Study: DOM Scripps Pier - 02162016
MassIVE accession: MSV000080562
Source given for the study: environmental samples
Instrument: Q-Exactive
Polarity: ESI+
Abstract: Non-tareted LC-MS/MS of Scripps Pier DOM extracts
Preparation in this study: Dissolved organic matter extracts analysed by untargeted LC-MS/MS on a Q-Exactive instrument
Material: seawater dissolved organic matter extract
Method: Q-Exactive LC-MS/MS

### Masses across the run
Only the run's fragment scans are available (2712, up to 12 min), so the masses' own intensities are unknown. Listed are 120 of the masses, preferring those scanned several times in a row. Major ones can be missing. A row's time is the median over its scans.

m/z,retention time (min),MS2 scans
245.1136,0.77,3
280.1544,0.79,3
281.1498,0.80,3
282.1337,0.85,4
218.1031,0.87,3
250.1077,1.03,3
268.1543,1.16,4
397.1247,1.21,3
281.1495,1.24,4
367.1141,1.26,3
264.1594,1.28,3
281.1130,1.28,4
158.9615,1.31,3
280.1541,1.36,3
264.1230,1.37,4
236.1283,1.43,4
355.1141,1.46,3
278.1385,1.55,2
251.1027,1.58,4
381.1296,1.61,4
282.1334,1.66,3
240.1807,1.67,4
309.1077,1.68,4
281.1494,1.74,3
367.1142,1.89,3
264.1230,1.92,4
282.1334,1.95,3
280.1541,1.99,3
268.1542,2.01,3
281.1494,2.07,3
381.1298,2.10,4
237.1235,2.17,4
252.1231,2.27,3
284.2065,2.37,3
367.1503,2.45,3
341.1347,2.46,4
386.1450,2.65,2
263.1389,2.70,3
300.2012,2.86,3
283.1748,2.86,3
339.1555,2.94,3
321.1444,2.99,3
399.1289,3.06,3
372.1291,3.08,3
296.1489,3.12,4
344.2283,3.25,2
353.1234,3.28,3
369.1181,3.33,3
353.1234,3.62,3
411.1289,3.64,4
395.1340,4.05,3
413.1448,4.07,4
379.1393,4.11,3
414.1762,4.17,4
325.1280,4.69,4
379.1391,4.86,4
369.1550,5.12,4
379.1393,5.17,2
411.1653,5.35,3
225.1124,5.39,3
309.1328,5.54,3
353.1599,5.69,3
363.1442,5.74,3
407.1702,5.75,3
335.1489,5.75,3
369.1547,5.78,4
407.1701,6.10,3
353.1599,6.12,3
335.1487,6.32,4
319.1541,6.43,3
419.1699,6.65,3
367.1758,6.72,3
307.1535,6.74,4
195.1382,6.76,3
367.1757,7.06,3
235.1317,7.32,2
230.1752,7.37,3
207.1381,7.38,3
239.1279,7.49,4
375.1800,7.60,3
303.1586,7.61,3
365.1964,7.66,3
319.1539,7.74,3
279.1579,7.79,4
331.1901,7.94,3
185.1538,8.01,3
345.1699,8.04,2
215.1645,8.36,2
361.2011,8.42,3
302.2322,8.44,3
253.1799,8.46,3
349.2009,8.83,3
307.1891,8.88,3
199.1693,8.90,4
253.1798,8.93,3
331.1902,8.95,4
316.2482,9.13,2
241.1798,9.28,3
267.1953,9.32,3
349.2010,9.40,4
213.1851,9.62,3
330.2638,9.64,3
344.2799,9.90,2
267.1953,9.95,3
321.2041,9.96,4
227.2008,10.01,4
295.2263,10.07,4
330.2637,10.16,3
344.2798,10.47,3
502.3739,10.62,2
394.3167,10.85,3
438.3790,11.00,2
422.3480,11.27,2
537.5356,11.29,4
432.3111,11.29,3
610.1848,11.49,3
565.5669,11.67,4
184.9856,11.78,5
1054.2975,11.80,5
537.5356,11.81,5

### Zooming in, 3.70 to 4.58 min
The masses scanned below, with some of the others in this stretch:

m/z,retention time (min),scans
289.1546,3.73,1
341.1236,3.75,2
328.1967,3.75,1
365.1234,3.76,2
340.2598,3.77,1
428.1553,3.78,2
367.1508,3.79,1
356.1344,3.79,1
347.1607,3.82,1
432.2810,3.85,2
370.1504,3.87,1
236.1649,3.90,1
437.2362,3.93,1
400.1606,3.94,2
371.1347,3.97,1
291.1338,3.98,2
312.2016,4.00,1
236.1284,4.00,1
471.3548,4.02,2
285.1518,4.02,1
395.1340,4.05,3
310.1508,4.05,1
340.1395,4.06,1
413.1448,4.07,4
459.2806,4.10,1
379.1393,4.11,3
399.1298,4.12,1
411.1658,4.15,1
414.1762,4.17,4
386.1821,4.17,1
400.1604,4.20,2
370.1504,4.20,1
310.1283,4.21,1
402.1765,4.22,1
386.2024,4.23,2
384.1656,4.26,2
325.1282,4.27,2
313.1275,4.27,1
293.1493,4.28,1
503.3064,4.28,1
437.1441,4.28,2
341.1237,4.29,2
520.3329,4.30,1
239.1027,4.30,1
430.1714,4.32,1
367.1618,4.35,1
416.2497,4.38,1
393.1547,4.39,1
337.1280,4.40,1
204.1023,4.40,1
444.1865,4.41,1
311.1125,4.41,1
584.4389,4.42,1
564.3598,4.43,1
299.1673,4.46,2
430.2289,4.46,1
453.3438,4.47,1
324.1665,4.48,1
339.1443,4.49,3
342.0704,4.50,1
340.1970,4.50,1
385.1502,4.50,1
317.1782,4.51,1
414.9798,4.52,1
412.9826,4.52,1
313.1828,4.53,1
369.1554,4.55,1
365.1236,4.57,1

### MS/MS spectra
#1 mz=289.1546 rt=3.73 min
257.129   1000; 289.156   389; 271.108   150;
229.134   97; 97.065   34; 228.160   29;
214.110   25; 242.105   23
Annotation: Tentatively COC(=O)c1ccc(C)cc1C1=NC(C)(C(C)C)C(=O)N1 (C16H20N2O3, [M+H]+).
Candidates for C16H20N2O3 [M+H]+, with the chance of each:
- COC(=O)c1ccc(C)cc1C1=NC(C)(C(C)C)C(=O)N1 (62%)
- Imazamethabenz methyl (meta), COC(=O)c1cc(C)ccc1C1=NC(C)(C(C)C)C(=O)N1 (16%)
- Rollipyrrole, C=CC1=C(C)C(=O)NC1(C=C1NC(=O)C(CC)=C1C)OC (6%)
- CCC1=C(C)C(=O)NC1=Cc1[nH]c(C)c(C(=O)OC)c1C (4%)
- something else (12%)
Peak formulas, by exact mass:
- m/z 229.134 C14H17N2O+ (loss of C2H4O2)
- m/z 257.129 C15H17N2O2+ (loss of CH4O)
- m/z 289.156 C16H21N2O3+ (precursor)

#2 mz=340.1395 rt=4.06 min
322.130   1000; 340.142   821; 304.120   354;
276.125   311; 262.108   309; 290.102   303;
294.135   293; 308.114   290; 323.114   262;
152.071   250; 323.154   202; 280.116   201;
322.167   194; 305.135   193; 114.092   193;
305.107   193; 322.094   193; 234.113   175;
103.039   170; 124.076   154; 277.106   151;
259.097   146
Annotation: Precursor loses NH3 to 323.114, H2O to 322.130, CH4O to 308.114, CH2O2 to 294.135. Small ions: 152.071 C8H10NO2+, 124.076 C7H10NO+, 114.092 C6H12NO+, 103.039 C4H7O3+.

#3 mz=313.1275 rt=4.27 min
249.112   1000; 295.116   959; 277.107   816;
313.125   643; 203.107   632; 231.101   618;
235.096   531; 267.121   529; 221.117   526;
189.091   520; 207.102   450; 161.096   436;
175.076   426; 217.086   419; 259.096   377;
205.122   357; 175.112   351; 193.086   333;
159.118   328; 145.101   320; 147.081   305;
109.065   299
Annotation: Precursor loses 2 H2O to 277.107, 3 H2O to 259.096, CH2O2 + H2O to 249.112. Small ions: 159.118 C12H15+, 145.101 C11H13+, 109.065 C7H9O+.

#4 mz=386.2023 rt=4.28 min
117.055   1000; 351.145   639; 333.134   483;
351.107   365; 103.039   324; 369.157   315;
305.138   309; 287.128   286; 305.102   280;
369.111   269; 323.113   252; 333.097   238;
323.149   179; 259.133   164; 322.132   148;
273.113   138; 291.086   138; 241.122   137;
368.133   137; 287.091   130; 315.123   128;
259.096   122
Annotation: Tentative composition C15H32NO10+. This scan alone may not settle the call. Some main peaks are unassigned, so the spectrum may be mixed.

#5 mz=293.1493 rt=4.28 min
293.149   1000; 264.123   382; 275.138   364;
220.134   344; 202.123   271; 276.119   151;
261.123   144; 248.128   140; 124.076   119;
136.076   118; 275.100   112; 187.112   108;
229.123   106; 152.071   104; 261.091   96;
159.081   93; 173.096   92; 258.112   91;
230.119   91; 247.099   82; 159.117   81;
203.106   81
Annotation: C15H21N2O4+; most likely C15H20N2O4 as [M+H]+. No structure assigned.
Peak formulas, by exact mass:
- m/z 124.076 C7H10NO+
- m/z 136.076 C8H10NO+
- m/z 152.071 C8H10NO2+
- m/z 159.081 C11H11O+
- m/z 159.117 C12H15+
- m/z 173.096 C12H13O+
- m/z 187.112 C13H15O+
- m/z 202.123 C13H16NO+ (loss of C2H5NO3)
- m/z 203.106 C13H15O2+ (loss of C2H6N2O2)
- m/z 220.134 C13H18NO2+ (loss of C2H3NO2)
- m/z 230.119 C14H16NO2+ (loss of CH5NO2)
- m/z 248.128 C14H18NO3+ (loss of CH3NO)
- m/z 258.112 C15H16NO3+ (loss of H2O + NH3)
- m/z 261.123 C14H17N2O3+ (loss of CH4O)
- m/z 264.123 C14H18NO4+ (loss of CH3N)
- m/z 293.149 C15H21N2O4+ (precursor)

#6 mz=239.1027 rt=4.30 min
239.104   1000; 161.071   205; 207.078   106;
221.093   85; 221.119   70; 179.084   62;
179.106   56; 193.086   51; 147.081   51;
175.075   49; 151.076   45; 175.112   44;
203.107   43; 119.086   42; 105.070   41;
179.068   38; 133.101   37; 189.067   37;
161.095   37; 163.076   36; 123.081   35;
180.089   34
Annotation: C11H15N2O4+; most likely C11H14N2O4 as [M+H]+. No structure assigned.
Peak formulas, by exact mass:
- m/z 105.070 C8H9+
- m/z 119.086 C9H11+
- m/z 123.081 C8H11O+
- m/z 133.101 C10H13+
- m/z 147.081 C10H11O+ (loss of CH4N2O3)
- m/z 151.076 C9H11O2+ (loss of C2H4N2O2)
- m/z 161.071 C9H9N2O+ (loss of C2H6O3)
- m/z 180.089 C9H12N2O2+•
- m/z 239.104 C11H15N2O4+ (precursor)

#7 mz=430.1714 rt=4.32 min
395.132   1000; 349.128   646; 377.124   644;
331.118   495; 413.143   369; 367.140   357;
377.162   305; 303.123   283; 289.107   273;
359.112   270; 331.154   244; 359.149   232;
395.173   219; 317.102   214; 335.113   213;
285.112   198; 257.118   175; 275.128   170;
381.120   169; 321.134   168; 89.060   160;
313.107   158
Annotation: C19H28NO10+; most likely C19H24O10 as [M+NH4]+. No structure assigned.
Peak formulas, by exact mass:
- m/z 89.060 C4H9O2+
- m/z 257.118 C16H17O3+
- m/z 275.128 C16H19O4+
- m/z 285.112 C17H17O4+
- m/z 289.107 C16H17O5+
- m/z 303.123 C17H19O5+
- m/z 313.107 C18H17O5+
- m/z 317.102 C17H17O6+
- m/z 321.134 C17H21O6+
- m/z 331.118 C18H19O6+
- m/z 335.113 C17H19O7+
- m/z 349.128 C18H21O7+
- m/z 359.112 C19H19O7+
- m/z 367.140 C18H23O8+ (loss of CH5NO2)
- m/z 377.124 C19H21O8+ (loss of 2 H2O + NH3)
- m/z 381.120 C18H21O9+
- m/z 413.143 C19H25O10+ (loss of NH3)

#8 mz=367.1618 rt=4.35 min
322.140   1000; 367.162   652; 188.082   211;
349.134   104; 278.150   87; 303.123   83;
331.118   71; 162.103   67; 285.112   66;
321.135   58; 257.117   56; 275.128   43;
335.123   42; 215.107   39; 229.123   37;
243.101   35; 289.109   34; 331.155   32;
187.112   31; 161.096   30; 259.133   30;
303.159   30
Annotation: Candidate ion formulas, none certain: C16H23N4O6+ 0.18. Precursor loses CH3NO to 322.140. Small ions: 162.103 C9H12N3+.

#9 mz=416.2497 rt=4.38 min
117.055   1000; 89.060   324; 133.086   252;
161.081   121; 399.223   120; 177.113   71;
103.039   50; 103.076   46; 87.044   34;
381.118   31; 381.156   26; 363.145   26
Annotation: [M+NH4]+ of C17H34O10; a weak lead is COC(=O)COCCOCCOCCOCCOCCOCCOCCO or something close to it. Likely class: Carboxylic acids and derivatives.
Candidates for C17H34O10 [M+NH4]+, with the chance of each:
- COC(=O)COCCOCCOCCOCCOCCOCCOCCO (38%)
- something else (62%)
Peak formulas, by exact mass:
- m/z 89.060 C4H9O2+
- m/z 103.039 C4H7O3+
- m/z 103.076 C5H11O2+
- m/z 117.055 C5H9O3+
- m/z 133.086 C6H13O3+
- m/z 161.081 C7H13O4+
- m/z 177.113 C8H17O4+
- m/z 399.223 C17H35O10+ (loss of NH3)

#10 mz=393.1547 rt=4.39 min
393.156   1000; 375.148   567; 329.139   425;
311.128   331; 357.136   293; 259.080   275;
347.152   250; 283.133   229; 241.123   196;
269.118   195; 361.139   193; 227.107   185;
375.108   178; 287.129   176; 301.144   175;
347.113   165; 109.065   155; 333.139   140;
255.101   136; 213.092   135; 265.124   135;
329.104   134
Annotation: C20H25O8+; most likely C20H24O8 as [M+H]+. No structure assigned.
Peak formulas, by exact mass:
- m/z 109.065 C7H9O+
- m/z 213.092 C14H13O2+
- m/z 227.107 C15H15O2+
- m/z 241.123 C16H17O2+
- m/z 255.101 C16H15O3+
- m/z 265.124 C18H17O2+
- m/z 269.118 C17H17O3+
- m/z 283.133 C18H19O3+
- m/z 287.129 C17H19O4+
- m/z 301.144 C18H21O4+ (loss of C2H4O4)
- m/z 311.128 C19H19O4+
- m/z 329.139 C19H21O5+ (loss of CH2O2 + H2O)
- m/z 347.113 C18H19O7+ (loss of C2H6O)
- m/z 393.156 C20H25O8+ (precursor)

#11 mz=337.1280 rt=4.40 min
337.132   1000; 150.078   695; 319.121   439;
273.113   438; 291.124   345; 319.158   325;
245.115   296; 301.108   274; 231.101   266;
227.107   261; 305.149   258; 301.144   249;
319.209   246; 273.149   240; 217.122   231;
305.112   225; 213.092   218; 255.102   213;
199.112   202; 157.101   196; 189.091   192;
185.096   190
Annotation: Ion formula C17H21O7+; adduct and structure open. This scan alone may not settle the call.
Peak formulas, by exact mass:
- m/z 157.101 C12H13+
- m/z 185.096 C13H13O+
- m/z 189.091 C12H13O2+
- m/z 199.112 C14H15O+
- m/z 213.092 C14H13O2+
- m/z 217.122 C14H17O2+
- m/z 227.107 C15H15O2+
- m/z 255.102 C16H15O3+
- m/z 273.113 C16H17O4+ (loss of CH2O2 + H2O)
- m/z 291.124 C16H19O5+ (loss of CH2O2)
- m/z 301.108 C17H17O5+ (loss of 2 H2O)
- m/z 337.132 C17H21O7+ (precursor)

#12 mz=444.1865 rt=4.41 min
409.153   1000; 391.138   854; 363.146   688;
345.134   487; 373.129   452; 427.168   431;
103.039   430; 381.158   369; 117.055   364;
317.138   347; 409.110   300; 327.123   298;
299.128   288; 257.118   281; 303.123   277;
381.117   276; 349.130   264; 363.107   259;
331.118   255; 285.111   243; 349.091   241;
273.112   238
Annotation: C20H30NO10+; most likely C20H26O10 as [M+NH4]+. No structure assigned.
Peak formulas, by exact mass:
- m/z 103.039 C4H7O3+
- m/z 117.055 C5H9O3+
- m/z 299.128 C18H19O4+
- m/z 303.123 C17H19O5+
- m/z 317.138 C18H21O5+
- m/z 327.123 C19H19O5+
- m/z 331.118 C18H19O6+
- m/z 345.134 C19H21O6+
- m/z 349.091 C17H17O8+
- m/z 349.130 C18H21O7+
- m/z 363.107 C18H19O8+
- m/z 363.146 C19H23O7+
- m/z 373.129 C20H21O7+
- m/z 381.117 C18H21O9+
- m/z 391.138 C20H23O8+ (loss of 2 H2O + NH3)

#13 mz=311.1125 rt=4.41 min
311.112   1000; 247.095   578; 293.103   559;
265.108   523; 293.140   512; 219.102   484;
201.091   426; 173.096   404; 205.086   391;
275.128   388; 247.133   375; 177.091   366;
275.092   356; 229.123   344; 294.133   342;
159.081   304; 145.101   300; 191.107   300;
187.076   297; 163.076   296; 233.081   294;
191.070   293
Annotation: C15H19O7+; most likely C15H18O7 as [M+H]+. No structure assigned.
Peak formulas, by exact mass:
- m/z 145.101 C11H13+
- m/z 159.081 C11H11O+
- m/z 163.076 C10H11O2+
- m/z 173.096 C12H13O+
- m/z 177.091 C11H13O2+
- m/z 187.076 C12H11O2+
- m/z 191.070 C11H11O3+
- m/z 191.107 C12H15O2+
- m/z 201.091 C13H13O2+
- m/z 205.086 C12H13O3+
- m/z 219.102 C13H15O3+ (loss of C2H4O4)
- m/z 233.081 C13H13O4+ (loss of C2H6O3)
- m/z 265.108 C14H17O5+ (loss of CH2O2)
- m/z 275.092 C15H15O5+ (loss of 2 H2O)
- m/z 293.103 C15H17O6+ (loss of H2O)
- m/z 311.112 C15H19O7+ (precursor)

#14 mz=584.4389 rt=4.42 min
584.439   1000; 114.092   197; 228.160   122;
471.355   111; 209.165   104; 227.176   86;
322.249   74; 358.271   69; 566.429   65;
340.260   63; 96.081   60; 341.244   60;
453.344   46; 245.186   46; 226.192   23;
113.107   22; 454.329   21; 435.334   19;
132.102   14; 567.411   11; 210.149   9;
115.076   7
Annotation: Likely NCCCCCC(=O)NCCCCCC(=O)NCCCCCC(=O)NCCCCCC(=O)NCCCCCC(=O)O (C30H57N5O6, [M+H]+). Likely class: Fatty Acyls.
Candidates for C30H57N5O6 [M+H]+, with the chance of each:
- NCCCCCC(=O)NCCCCCC(=O)NCCCCCC(=O)NCCCCCC(=O)NCCCCCC(=O)O (80%)
- something else (20%)
Peak formulas, by exact mass:
- m/z 96.081 C6H10N+
- m/z 113.107 C6H13N2+
- m/z 114.092 C6H12NO+
- m/z 132.102 C6H14NO2+
- m/z 209.165 C12H21N2O+
- m/z 210.149 C12H20NO2+
- m/z 226.192 C12H24N3O+
- m/z 227.176 C12H23N2O2+
- m/z 228.160 C12H22NO3+
- m/z 245.186 C12H25N2O3+
- m/z 322.249 C18H32N3O2+
- m/z 340.260 C18H34N3O3+
- m/z 341.244 C18H33N2O4+
- m/z 358.271 C18H36N3O4+
- m/z 435.334 C24H43N4O3+
- m/z 453.344 C24H45N4O4+
- m/z 454.329 C24H44N3O5+
- m/z 471.355 C24H47N4O5+
- m/z 566.429 C30H56N5O5+ (loss of H2O)
- m/z 567.411 C30H55N4O6+ (loss of NH3)
- m/z 584.439 C30H58N5O6+ (precursor)

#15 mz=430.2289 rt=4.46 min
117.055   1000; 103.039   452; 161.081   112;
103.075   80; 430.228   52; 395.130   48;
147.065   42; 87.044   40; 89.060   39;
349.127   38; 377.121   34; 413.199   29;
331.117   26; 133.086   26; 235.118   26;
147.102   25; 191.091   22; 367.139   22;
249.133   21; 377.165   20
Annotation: Likely COC(=O)COCCOCCOCCOCCOCCOCCOCC(=O)O (C17H32O11, [M+NH4]+). Likely class: Carboxylic acids and derivatives.
Candidates for C17H32O11 [M+NH4]+, with the chance of each:
- COC(=O)COCCOCCOCCOCCOCCOCCOCC(=O)O (73%)
- something else (27%)
Peak formulas, by exact mass:
- m/z 87.044 C4H7O2+
- m/z 103.039 C4H7O3+
- m/z 103.075 C5H11O2+
- m/z 117.055 C5H9O3+
- m/z 147.065 C6H11O4+
- m/z 161.081 C7H13O4+
- m/z 430.228 C17H36NO11+ (precursor)

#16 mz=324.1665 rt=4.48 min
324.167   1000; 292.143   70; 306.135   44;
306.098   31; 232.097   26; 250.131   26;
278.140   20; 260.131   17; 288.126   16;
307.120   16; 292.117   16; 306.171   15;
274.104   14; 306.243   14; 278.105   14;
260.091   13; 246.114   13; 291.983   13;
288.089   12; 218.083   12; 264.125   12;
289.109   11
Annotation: No confident match or formula.

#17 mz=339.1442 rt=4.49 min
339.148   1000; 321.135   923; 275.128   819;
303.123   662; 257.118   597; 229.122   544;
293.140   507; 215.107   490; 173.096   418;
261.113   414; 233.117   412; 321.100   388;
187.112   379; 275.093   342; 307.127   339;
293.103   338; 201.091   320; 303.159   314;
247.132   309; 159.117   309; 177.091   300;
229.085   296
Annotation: Precursor loses 2 H2O to 303.123, CH2O2 to 293.140, C2H6O to 293.103, CH2O2 + H2O to 275.128. Small ions: 159.117 C12H15+.

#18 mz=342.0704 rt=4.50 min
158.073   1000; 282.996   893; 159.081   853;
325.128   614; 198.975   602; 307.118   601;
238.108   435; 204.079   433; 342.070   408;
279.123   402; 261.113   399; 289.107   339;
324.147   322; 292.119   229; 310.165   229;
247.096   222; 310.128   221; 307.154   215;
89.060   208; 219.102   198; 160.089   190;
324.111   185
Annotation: Tentative composition C15H21BrNO3+.
Peak formulas, by exact mass:
- m/z 158.073 C11H10O+•
- m/z 159.081 C11H11O+
- m/z 160.089 C11H12O+•
- m/z 198.975 C8H8BrO+
- m/z 204.079 C12H12O3+•
- m/z 219.102 C13H15O3+
- m/z 282.996 C12H12BrO3+ (loss of C3H9N)
- m/z 342.070 C15H21BrNO3+ (precursor)

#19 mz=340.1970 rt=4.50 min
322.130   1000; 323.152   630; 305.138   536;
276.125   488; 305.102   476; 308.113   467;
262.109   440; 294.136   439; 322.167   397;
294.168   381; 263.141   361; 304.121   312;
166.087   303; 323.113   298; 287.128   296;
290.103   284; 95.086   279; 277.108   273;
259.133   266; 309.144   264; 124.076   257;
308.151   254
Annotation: Small ions: 124.076 C7H10NO+, 95.086 C7H11+.

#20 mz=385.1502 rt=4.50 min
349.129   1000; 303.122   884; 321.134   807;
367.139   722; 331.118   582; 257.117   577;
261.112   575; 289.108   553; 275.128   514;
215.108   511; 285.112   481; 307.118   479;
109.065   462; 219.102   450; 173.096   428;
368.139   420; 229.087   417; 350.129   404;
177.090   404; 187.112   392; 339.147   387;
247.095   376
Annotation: C18H25O9+; most likely C18H24O9 as [M+H]+. No structure assigned.
Peak formulas, by exact mass:
- m/z 109.065 C7H9O+
- m/z 173.096 C12H13O+
- m/z 177.090 C11H13O2+
- m/z 187.112 C13H15O+
- m/z 219.102 C13H15O3+
- m/z 257.117 C16H17O3+
- m/z 261.112 C15H17O4+
- m/z 275.128 C16H19O4+
- m/z 285.112 C17H17O4+
- m/z 289.108 C16H17O5+
- m/z 303.122 C17H19O5+
- m/z 307.118 C16H19O6+ (loss of C2H6O3)
- m/z 321.134 C17H21O6+ (loss of CH2O2 + H2O)
- m/z 331.118 C18H19O6+ (loss of 3 H2O)
- m/z 349.129 C18H21O7+ (loss of 2 H2O)
- m/z 367.139 C18H23O8+ (loss of H2O)

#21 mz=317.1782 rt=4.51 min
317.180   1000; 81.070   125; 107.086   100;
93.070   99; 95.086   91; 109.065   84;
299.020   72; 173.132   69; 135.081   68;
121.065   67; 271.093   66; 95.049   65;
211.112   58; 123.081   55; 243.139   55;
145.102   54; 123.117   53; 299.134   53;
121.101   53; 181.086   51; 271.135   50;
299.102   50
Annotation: Tentative composition C16H29O4S+. This ion alone may not settle the call.
Peak formulas, by exact mass:
- m/z 81.070 C6H9+
- m/z 93.070 C7H9+
- m/z 95.049 C6H7O+
- m/z 95.086 C7H11+
- m/z 107.086 C8H11+
- m/z 109.065 C7H9O+
- m/z 121.065 C8H9O+
- m/z 121.101 C9H13+
- m/z 123.081 C8H11O+
- m/z 123.117 C9H15+
- m/z 135.081 C9H11O+
- m/z 145.102 C11H13+
- m/z 173.132 C13H17+
- m/z 181.086 C10H13O3+
- m/z 317.180 C16H29O4S+ (precursor)

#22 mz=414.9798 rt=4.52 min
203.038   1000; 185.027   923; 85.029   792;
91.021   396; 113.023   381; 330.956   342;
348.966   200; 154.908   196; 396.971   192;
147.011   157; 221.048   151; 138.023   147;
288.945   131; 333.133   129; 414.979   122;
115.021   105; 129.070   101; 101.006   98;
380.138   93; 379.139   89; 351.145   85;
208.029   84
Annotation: Small ions: 129.070 C10H9+, 113.023 C5H5O3+, 85.029 C4H5O2+.

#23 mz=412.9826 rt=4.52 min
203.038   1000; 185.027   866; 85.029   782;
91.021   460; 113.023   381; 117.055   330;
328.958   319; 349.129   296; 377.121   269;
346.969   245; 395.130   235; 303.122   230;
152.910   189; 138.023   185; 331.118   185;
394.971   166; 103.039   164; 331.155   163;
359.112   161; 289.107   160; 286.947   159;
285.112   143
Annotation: Small ions: 117.055 C5H9O3+, 113.023 C5H5O3+, 103.039 C4H7O3+, 85.029 C4H5O2+.

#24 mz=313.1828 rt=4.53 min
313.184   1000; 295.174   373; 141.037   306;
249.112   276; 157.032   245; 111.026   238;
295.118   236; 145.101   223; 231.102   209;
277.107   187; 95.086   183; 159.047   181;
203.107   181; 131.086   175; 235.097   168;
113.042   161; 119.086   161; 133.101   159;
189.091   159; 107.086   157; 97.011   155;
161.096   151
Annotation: Tentative composition C17H29O3S+. This scan alone may not settle the call.
Peak formulas, by exact mass:
- m/z 95.086 C7H11+
- m/z 97.011 C5H5S+
- m/z 107.086 C8H11+
- m/z 111.026 C6H7S+
- m/z 113.042 C6H9S+
- m/z 119.086 C9H11+
- m/z 131.086 C10H11+
- m/z 133.101 C10H13+
- m/z 141.037 C7H9OS+
- m/z 145.101 C11H13+
- m/z 157.032 C7H9O2S+
- m/z 159.047 C7H11O2S+
- m/z 161.096 C11H13O+
- m/z 295.174 C17H27O2S+ (loss of H2O)
- m/z 313.184 C17H29O3S+ (precursor)

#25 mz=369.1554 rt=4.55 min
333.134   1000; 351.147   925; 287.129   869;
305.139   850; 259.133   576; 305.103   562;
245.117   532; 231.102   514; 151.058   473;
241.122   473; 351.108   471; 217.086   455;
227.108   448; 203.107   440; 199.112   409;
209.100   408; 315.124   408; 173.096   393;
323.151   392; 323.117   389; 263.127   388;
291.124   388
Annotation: C18H25O8+; most likely C18H24O8 as [M+H]+. No structure assigned.
Peak formulas, by exact mass:
- m/z 173.096 C12H13O+
- m/z 199.112 C14H15O+
- m/z 203.107 C13H15O2+
- m/z 217.086 C13H13O3+
- m/z 227.108 C15H15O2+
- m/z 231.102 C14H15O3+
- m/z 241.122 C16H17O2+
- m/z 245.117 C15H17O3+
- m/z 259.133 C16H19O3+
- m/z 287.129 C17H19O4+
- m/z 291.124 C16H19O5+ (loss of C2H6O3)
- m/z 305.103 C16H17O6+
- m/z 305.139 C17H21O5+ (loss of CH2O2 + H2O)
- m/z 315.124 C18H19O5+ (loss of 3 H2O)
- m/z 323.151 C17H23O6+ (loss of CH2O2)
- m/z 333.134 C18H21O6+ (loss of 2 H2O)

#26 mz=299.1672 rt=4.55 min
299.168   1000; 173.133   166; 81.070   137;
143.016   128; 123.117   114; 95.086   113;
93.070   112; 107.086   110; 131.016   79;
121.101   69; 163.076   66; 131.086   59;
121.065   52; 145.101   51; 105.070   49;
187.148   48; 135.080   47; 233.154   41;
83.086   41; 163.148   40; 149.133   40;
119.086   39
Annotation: Tentative composition C16H27O3S+.
Peak formulas, by exact mass:
- m/z 81.070 C6H9+
- m/z 83.086 C6H11+
- m/z 93.070 C7H9+
- m/z 95.086 C7H11+
- m/z 105.070 C8H9+
- m/z 107.086 C8H11+
- m/z 119.086 C9H11+
- m/z 121.065 C8H9O+
- m/z 121.101 C9H13+
- m/z 123.117 C9H15+
- m/z 131.016 C5H7O2S+
- m/z 131.086 C10H11+
- m/z 135.080 C9H11O+
- m/z 143.016 C6H7O2S+
- m/z 145.101 C11H13+
- m/z 149.133 C11H17+
- m/z 163.076 C10H11O2+
- m/z 163.148 C12H19+
- m/z 173.133 C13H17+
- m/z 187.148 C14H19+
- m/z 233.154 C15H21O2+
- m/z 299.168 C16H27O3S+ (precursor)

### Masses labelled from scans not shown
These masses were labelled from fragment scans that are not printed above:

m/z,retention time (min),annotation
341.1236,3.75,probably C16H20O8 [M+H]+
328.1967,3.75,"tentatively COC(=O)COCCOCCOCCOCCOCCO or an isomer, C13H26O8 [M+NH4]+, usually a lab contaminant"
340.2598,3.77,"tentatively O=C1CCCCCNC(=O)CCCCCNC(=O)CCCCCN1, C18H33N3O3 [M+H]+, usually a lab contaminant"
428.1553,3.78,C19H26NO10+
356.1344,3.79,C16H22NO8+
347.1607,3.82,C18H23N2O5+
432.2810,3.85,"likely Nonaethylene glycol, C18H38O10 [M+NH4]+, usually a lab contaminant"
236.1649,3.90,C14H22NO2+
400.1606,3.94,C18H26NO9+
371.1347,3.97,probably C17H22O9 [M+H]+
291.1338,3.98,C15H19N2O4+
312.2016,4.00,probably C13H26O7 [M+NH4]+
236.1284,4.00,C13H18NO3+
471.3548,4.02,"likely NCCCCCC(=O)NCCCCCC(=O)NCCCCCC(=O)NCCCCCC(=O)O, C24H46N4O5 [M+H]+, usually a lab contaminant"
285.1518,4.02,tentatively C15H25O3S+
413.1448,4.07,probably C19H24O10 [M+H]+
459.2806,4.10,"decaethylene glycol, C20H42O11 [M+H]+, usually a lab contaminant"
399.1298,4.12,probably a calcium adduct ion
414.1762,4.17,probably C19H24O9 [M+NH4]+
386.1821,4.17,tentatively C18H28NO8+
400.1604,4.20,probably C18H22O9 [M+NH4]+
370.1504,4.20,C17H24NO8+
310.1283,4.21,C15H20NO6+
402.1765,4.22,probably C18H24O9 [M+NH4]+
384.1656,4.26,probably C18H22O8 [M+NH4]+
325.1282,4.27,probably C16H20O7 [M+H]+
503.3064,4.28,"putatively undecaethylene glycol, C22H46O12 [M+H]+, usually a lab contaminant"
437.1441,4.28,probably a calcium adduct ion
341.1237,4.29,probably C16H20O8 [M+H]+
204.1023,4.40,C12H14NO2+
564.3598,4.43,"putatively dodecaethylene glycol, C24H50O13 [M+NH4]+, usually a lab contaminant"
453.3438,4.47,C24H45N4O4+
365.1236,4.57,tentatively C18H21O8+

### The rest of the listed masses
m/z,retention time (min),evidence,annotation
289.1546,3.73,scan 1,"tentatively COC(=O)c1ccc(C)cc1C1=NC(C)(C(C)C)C(=O)N1, C16H20N2O3 [M+H]+"
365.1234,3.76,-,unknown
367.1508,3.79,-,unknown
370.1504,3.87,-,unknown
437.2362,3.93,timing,"probably [M+Na]+ of the molecule that gives 432.2810 (likely Nonaethylene glycol), usually a lab contaminant"
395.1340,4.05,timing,probably [M+H-H2O]+ of the molecule that gives 413.1448 (C19H24O10)
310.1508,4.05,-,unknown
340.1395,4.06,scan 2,unknown
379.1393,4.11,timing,probably [M+H-H2O]+ of the molecule that gives 414.1762 (C19H24O9)
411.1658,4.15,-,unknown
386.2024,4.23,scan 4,tentatively C15H32NO10+ (the spectrum may be mixed)
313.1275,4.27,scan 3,unknown
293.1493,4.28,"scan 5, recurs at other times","probably C15H20N2O4 [M+H]+ (perhaps background, or a peak's tail)"
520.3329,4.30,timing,"probably [M+NH4]+ of the molecule that gives 503.3064 (putatively undecaethylene glycol), usually a lab contaminant"
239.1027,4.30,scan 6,probably C11H14N2O4 [M+H]+
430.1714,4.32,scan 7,probably C19H24O10 [M+NH4]+
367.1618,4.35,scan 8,unknown
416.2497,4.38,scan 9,"tentatively COC(=O)COCCOCCOCCOCCOCCOCCOCCO or an isomer, C17H34O10 [M+NH4]+, usually a lab contaminant"
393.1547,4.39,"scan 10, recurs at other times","probably C20H24O8 [M+H]+ (perhaps background, or a peak's tail)"
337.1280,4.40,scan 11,probably C17H21O7+
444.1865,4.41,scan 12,probably C20H26O10 [M+NH4]+
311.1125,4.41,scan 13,probably C15H18O7 [M+H]+
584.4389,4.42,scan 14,"likely NCCCCCC(=O)NCCCCCC(=O)NCCCCCC(=O)NCCCCCC(=O)NCCCCCC(=O)O, C30H57N5O6 [M+H]+, usually a lab contaminant"
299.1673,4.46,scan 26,tentatively C16H27O3S+
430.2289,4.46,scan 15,"likely COC(=O)COCCOCCOCCOCCOCCOCCOCC(=O)O, C17H32O11 [M+NH4]+, usually a lab contaminant"
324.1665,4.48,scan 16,unknown
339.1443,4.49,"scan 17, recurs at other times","unknown (perhaps background, or a peak's tail)"
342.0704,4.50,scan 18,tentatively C15H21BrNO3+
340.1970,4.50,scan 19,unknown
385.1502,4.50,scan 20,probably C18H24O9 [M+H]+
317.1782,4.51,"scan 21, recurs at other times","tentatively C16H29O4S+ (perhaps background, or a peak's tail)"
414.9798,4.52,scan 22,unknown
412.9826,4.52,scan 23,unknown
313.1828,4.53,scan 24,tentatively C17H29O3S+
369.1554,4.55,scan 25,probably C18H24O8 [M+H]+

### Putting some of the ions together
- At 3.85 min, 2 masses probably come from one molecule, likely Nonaethylene glycol (C18H38O10), usually a lab contaminant: 432.2810 [M+NH4]+ and 437.2362 [M+Na]+.
- At 4.07 min, 2 masses probably come from one molecule, C19H24O10: 413.1448 [M+H]+ and 395.1340 [M+H-H2O]+.
- At 4.17 min, 2 masses probably come from one molecule, C19H24O9: 414.1762 [M+NH4]+ and 379.1393 [M+H-H2O]+.
- At 4.28 min, 2 masses probably come from one molecule, putatively undecaethylene glycol (C22H46O12), usually a lab contaminant: 503.3064 [M+H]+ and 520.3329 [M+NH4]+.